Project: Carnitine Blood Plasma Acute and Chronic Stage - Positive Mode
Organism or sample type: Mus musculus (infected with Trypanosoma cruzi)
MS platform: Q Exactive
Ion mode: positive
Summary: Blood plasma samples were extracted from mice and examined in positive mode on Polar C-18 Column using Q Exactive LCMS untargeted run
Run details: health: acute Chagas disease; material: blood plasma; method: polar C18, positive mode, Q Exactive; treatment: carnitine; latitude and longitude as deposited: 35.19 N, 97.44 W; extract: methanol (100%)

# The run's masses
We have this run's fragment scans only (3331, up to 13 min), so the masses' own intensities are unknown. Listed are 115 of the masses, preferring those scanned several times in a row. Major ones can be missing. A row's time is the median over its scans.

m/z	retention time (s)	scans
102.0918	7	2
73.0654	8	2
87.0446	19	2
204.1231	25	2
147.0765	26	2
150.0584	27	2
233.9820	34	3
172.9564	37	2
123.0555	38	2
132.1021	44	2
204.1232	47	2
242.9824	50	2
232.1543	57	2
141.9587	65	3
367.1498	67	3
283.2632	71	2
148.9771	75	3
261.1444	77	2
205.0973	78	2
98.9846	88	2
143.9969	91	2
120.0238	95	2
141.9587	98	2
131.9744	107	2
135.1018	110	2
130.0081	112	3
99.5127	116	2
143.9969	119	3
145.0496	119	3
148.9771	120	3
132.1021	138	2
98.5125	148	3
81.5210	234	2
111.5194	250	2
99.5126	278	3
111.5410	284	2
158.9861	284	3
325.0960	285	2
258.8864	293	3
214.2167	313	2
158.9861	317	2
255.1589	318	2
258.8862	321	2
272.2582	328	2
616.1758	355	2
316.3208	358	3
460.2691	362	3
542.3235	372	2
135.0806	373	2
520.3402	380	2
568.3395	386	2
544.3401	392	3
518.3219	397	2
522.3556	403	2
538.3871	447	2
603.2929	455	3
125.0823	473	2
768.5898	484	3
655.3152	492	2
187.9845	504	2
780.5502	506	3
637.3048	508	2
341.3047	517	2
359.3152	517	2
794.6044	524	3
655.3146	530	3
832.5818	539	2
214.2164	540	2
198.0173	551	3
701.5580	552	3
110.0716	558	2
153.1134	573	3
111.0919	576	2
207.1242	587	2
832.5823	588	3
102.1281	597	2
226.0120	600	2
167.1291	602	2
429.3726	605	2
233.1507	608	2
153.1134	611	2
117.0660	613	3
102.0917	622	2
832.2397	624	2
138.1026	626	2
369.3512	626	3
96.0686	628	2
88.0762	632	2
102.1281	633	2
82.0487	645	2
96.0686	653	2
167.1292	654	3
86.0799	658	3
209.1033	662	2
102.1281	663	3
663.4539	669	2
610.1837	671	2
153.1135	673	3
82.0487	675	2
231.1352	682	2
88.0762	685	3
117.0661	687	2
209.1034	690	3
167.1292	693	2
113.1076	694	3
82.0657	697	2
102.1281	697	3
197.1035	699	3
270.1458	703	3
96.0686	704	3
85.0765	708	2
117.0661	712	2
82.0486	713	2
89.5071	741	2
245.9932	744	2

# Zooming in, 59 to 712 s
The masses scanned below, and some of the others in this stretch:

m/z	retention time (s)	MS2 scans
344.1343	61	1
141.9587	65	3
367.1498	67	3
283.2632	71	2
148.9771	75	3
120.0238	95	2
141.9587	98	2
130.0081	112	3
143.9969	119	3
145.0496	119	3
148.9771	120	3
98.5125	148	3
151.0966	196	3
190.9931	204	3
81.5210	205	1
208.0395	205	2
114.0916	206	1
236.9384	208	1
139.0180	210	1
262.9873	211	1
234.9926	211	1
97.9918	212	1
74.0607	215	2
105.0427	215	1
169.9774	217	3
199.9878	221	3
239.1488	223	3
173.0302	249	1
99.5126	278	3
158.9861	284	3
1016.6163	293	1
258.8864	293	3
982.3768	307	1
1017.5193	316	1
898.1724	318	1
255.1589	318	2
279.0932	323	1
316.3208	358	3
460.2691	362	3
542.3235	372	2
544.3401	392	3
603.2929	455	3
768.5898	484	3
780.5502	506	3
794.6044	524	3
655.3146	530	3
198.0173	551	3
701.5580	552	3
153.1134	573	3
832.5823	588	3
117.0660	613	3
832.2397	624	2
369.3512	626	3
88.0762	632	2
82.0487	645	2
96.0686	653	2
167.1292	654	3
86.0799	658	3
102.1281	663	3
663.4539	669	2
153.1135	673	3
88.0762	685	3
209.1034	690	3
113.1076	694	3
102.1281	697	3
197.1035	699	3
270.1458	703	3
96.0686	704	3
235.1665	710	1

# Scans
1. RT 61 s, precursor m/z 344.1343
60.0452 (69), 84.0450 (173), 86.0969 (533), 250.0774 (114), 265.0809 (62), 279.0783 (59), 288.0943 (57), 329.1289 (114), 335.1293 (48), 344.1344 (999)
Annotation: By mass alone: 86.0969 C5H12N+, 84.0450 C4H6NO+, 60.0452 C2H6NO+. Commonly read as 86.0969 (leucine or isoleucine immonium), 84.0450 (glutamate or glutamine fragment), though other structures fit. Tentative formulas, best first: C15H22NO8+, score 0.41.

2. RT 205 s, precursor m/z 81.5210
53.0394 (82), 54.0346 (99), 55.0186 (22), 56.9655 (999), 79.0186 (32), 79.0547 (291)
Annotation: No annotation.

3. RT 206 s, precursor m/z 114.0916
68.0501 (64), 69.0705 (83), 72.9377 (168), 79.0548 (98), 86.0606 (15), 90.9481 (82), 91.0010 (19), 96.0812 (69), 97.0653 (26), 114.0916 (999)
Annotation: C6H12NO+; most likely C6H11NO as [M+H]+. No structure assigned.
Peak formulas, by exact mass:
- 68.0501 C4H6N+
- 69.0705 C5H9+
- 79.0548 C6H7+
- 86.0606 C4H8NO+
- 96.0812 C6H10N+
- 97.0653 C6H9O+
- 114.0916 C6H12NO+ precursor
Chance of each structure:
- Caprolactam, OC1=NCCCCC1 as [M+H]+ 0.12
- Aminocaproic acid, NCCCCCC(=O)O as [M+H-H2O]+ 0.04
- Leucine, CC(C)CC(N)C(=O)O as [M+H-H2O]+ 0.04
- 3-iminohexan-2-one, CCCC(=N)C(C)=O as [M+H]+ 0.03
- other 0.77

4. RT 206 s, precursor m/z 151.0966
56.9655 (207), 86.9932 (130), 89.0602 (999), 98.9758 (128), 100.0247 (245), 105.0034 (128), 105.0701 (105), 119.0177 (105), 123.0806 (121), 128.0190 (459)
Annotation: Likely Triethylene glycol, OCCOCCOCCO (C6H14O4, [M+H]+). Much of the strong signal is not assigned to this ion.

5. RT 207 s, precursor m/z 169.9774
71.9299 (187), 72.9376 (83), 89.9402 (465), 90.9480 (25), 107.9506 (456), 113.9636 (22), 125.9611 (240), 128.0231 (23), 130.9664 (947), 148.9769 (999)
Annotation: Likely inorganic or metal-containing ion.

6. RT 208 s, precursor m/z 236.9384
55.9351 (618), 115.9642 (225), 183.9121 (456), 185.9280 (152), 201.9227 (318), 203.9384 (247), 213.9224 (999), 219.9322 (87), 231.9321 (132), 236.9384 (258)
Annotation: Likely inorganic or metal-containing ion.

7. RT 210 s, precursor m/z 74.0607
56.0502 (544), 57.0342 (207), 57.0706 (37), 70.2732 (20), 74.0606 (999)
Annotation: Tentative composition C3H8NO+.
Peak formulas, by exact mass:
- 56.0502 C3H6N+
- 57.0342 C3H5O+
- 74.0606 C3H8NO+ precursor
Chance of each structure for C3H7NO [M+H]+:
- 2-aminoprop-2-en-1-ol, C=C(N)CO 0.15
- N-Methylacetamide, CNC(C)=O 0.11
- Propanamide, CCC(N)=O 0.09
- 3-aminoprop-2-en-1-ol, NC=CCO 0.08
- Aminoacetone, CC(=O)CN 0.07
- other 0.50

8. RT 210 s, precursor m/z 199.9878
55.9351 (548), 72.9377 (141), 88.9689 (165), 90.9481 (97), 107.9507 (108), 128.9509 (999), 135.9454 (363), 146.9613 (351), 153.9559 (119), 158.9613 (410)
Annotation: Likely inorganic or metal-containing ion.

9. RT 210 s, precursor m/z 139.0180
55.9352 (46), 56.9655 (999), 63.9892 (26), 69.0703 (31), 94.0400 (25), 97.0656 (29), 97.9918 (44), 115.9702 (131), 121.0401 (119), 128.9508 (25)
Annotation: Probably not a sample metabolite as such: calcium adduct ion, CaC4H7N2O+. A better scan would help confirm this.

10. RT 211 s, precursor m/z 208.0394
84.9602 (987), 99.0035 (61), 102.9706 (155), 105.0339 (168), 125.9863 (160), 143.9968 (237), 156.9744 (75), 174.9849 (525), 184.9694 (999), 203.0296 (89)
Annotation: Likely inorganic or metal-containing ion.

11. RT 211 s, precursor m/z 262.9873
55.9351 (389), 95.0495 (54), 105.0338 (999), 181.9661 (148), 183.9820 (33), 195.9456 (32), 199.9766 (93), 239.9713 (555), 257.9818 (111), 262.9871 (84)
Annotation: Likely inorganic or metal-containing ion.

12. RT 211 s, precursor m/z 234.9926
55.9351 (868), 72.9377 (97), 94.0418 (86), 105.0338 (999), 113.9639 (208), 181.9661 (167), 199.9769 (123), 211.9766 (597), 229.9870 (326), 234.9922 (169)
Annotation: Likely inorganic or metal-containing ion.

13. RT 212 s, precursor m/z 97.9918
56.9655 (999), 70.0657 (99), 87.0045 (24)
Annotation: Likely inorganic or metal-containing ion. A better scan would help confirm this.

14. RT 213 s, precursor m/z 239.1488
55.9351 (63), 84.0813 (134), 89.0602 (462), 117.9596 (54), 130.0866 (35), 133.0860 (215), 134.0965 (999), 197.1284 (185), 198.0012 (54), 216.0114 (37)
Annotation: By mass alone: 134.0965 C9H12N+, 89.0602 C4H9O2+, 84.0813 C5H10N+. Commonly read as 89.0602 (polyethylene glycol unit), though other structures fit.

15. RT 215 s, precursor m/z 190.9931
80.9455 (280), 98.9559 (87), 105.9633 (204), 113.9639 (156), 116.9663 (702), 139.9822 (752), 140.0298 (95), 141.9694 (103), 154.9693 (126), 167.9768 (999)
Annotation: Likely inorganic or metal-containing ion.

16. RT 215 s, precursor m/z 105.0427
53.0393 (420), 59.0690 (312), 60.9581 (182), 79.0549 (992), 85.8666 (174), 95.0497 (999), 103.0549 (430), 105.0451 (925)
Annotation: Tentative composition C4H6N2Na+. Another ion of the same compound would help confirm this.

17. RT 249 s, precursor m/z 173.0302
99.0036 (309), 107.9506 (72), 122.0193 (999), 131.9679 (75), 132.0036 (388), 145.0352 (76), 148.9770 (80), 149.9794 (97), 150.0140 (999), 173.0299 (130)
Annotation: Tentative formulas, best first: C4H5N4O4+, score 0.15.

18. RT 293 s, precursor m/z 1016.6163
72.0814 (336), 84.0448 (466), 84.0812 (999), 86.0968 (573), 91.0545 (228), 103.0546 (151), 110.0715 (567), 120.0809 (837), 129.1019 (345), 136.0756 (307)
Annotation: By mass alone: 120.0809 C8H10N+, 110.0715 C5H8N3+, 103.0546 C8H7+, 91.0545 C7H7+, 86.0968 C5H12N+, 84.0812 C5H10N+, 84.0448 C4H6NO+, 72.0814 C4H10N+. Commonly read as 120.0809 (phenylalanine immonium), 110.0715 (histidine immonium), 91.0545 (benzyl or tropylium), though other structures fit.

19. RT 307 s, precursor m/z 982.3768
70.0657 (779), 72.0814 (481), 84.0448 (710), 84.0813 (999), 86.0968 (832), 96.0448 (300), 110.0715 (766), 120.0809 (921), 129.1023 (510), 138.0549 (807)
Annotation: By mass alone: 120.0809 C8H10N+, 110.0715 C5H8N3+, 96.0448 C5H6NO+, 86.0968 C5H12N+, 84.0813 C5H10N+, 84.0448 C4H6NO+, 72.0814 C4H10N+, 70.0657 C4H8N+. Commonly read as 120.0809 (phenylalanine immonium), 110.0715 (histidine immonium), 86.0968 (leucine or isoleucine immonium), though other structures fit.

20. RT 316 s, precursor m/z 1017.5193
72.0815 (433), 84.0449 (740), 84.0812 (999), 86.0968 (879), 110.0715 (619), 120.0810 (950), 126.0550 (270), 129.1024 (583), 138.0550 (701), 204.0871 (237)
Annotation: Tentative composition C54H69N10O10+.
Peak formulas, by exact mass:
- 72.0815 C4H10N+
- 84.0449 C4H6NO+
- 84.0812 C5H10N+
- 86.0968 C5H12N+
- 110.0715 C5H8N3+
- 120.0810 C8H10N+
- 126.0550 C6H8NO2+
- 129.1024 C6H13N2O+
- 138.0550 C7H8NO2+
- 204.0871 C8H14NO5+

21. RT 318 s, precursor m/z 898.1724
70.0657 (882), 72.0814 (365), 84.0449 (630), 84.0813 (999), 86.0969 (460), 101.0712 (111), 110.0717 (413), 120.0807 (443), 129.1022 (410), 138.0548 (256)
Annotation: By mass alone: 120.0807 C8H10N+, 110.0717 C5H8N3+, 101.0712 C4H9N2O+, 86.0969 C5H12N+, 84.0813 C5H10N+, 84.0449 C4H6NO+, 72.0814 C4H10N+, 70.0657 C4H8N+. Commonly read as 120.0807 (phenylalanine immonium), 110.0717 (histidine immonium), 86.0969 (leucine or isoleucine immonium), though other structures fit.

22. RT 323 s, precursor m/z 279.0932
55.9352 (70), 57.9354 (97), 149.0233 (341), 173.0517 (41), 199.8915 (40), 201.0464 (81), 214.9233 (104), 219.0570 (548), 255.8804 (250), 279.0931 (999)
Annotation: Tentative composition C18H16OP+. This spectrum alone may not be enough to confirm it. Much of the strong signal is not assigned to this ion.

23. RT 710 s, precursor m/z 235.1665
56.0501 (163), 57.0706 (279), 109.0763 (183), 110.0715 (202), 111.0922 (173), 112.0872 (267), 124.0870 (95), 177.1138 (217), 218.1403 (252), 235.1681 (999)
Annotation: Composition C11H19N6+; not identified further. Another ion of the same compound would help confirm this.
Peak formulas, by exact mass:
- 56.0501 C3H6N+
- 57.0706 C4H9+
- 109.0763 C6H9N2+
- 110.0715 C5H8N3+
- 111.0922 C6H11N2+
- 112.0872 C5H10N3+
- 124.0870 C6H10N3+
- 218.1403 C11H16N5+
- 235.1681 C11H19N6+ precursor

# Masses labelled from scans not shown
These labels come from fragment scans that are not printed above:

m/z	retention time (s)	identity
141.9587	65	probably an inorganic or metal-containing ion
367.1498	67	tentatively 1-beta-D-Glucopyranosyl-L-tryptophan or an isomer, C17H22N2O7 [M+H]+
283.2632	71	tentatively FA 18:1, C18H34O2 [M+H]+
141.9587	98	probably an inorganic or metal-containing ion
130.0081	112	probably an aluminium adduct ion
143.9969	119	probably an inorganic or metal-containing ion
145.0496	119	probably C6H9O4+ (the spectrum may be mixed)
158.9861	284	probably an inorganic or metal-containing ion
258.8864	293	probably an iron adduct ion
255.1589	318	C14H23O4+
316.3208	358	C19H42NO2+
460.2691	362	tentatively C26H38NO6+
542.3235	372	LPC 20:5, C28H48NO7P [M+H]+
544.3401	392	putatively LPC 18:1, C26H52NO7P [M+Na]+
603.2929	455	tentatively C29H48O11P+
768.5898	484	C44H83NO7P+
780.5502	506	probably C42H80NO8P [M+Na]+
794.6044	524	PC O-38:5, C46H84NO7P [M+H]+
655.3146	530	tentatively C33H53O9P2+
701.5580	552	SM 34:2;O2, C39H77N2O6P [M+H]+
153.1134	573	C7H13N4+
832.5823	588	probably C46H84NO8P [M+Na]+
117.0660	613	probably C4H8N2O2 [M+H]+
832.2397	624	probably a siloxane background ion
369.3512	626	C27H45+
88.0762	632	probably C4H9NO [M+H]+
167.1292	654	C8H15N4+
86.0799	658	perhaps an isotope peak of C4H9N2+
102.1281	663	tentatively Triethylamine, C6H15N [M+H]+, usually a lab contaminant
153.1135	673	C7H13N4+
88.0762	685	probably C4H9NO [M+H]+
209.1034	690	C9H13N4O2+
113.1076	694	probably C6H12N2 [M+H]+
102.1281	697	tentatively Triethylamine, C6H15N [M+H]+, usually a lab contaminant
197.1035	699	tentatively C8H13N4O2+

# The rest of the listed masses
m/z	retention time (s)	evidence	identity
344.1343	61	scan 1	unassigned
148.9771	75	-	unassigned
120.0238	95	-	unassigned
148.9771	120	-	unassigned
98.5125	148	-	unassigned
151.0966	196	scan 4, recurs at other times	likely Triethylene glycol, C6H14O4 [M+H]+ (the spectrum may be mixed), usually a lab contaminant (perhaps background, or a peak's tail)
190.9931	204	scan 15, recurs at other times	probably an inorganic or metal-containing ion (perhaps background, or a peak's tail)
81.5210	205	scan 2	unassigned
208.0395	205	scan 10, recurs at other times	probably an inorganic or metal-containing ion (perhaps background, or a peak's tail)
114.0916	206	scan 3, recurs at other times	probably C6H11NO [M+H]+ (perhaps background, or a peak's tail)
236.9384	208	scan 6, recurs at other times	probably an inorganic or metal-containing ion (perhaps background, or a peak's tail)
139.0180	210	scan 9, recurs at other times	probably a calcium adduct ion (perhaps background, or a peak's tail)
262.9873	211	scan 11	probably an inorganic or metal-containing ion
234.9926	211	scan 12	probably an inorganic or metal-containing ion
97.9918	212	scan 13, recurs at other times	probably an inorganic or metal-containing ion (perhaps background, or a peak's tail)
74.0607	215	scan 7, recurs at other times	tentatively C3H8NO+ (perhaps background, or a peak's tail)
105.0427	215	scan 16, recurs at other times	tentatively C4H6N2Na+ (perhaps background, or a peak's tail)
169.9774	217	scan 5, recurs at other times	probably an inorganic or metal-containing ion (perhaps background, or a peak's tail)
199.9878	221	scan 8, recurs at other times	probably an inorganic or metal-containing ion (perhaps background, or a peak's tail)
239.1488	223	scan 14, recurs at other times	unassigned (perhaps background, or a peak's tail)
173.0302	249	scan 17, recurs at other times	unassigned (perhaps background, or a peak's tail)
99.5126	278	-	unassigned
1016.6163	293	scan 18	unassigned
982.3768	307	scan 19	unassigned
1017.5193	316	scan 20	tentatively C54H69N10O10+
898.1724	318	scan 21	unassigned
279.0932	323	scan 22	tentatively C18H16OP+ (the spectrum may be mixed)
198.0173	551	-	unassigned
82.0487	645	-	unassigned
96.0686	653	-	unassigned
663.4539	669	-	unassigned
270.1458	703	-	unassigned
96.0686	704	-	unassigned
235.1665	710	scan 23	probably C11H19N6+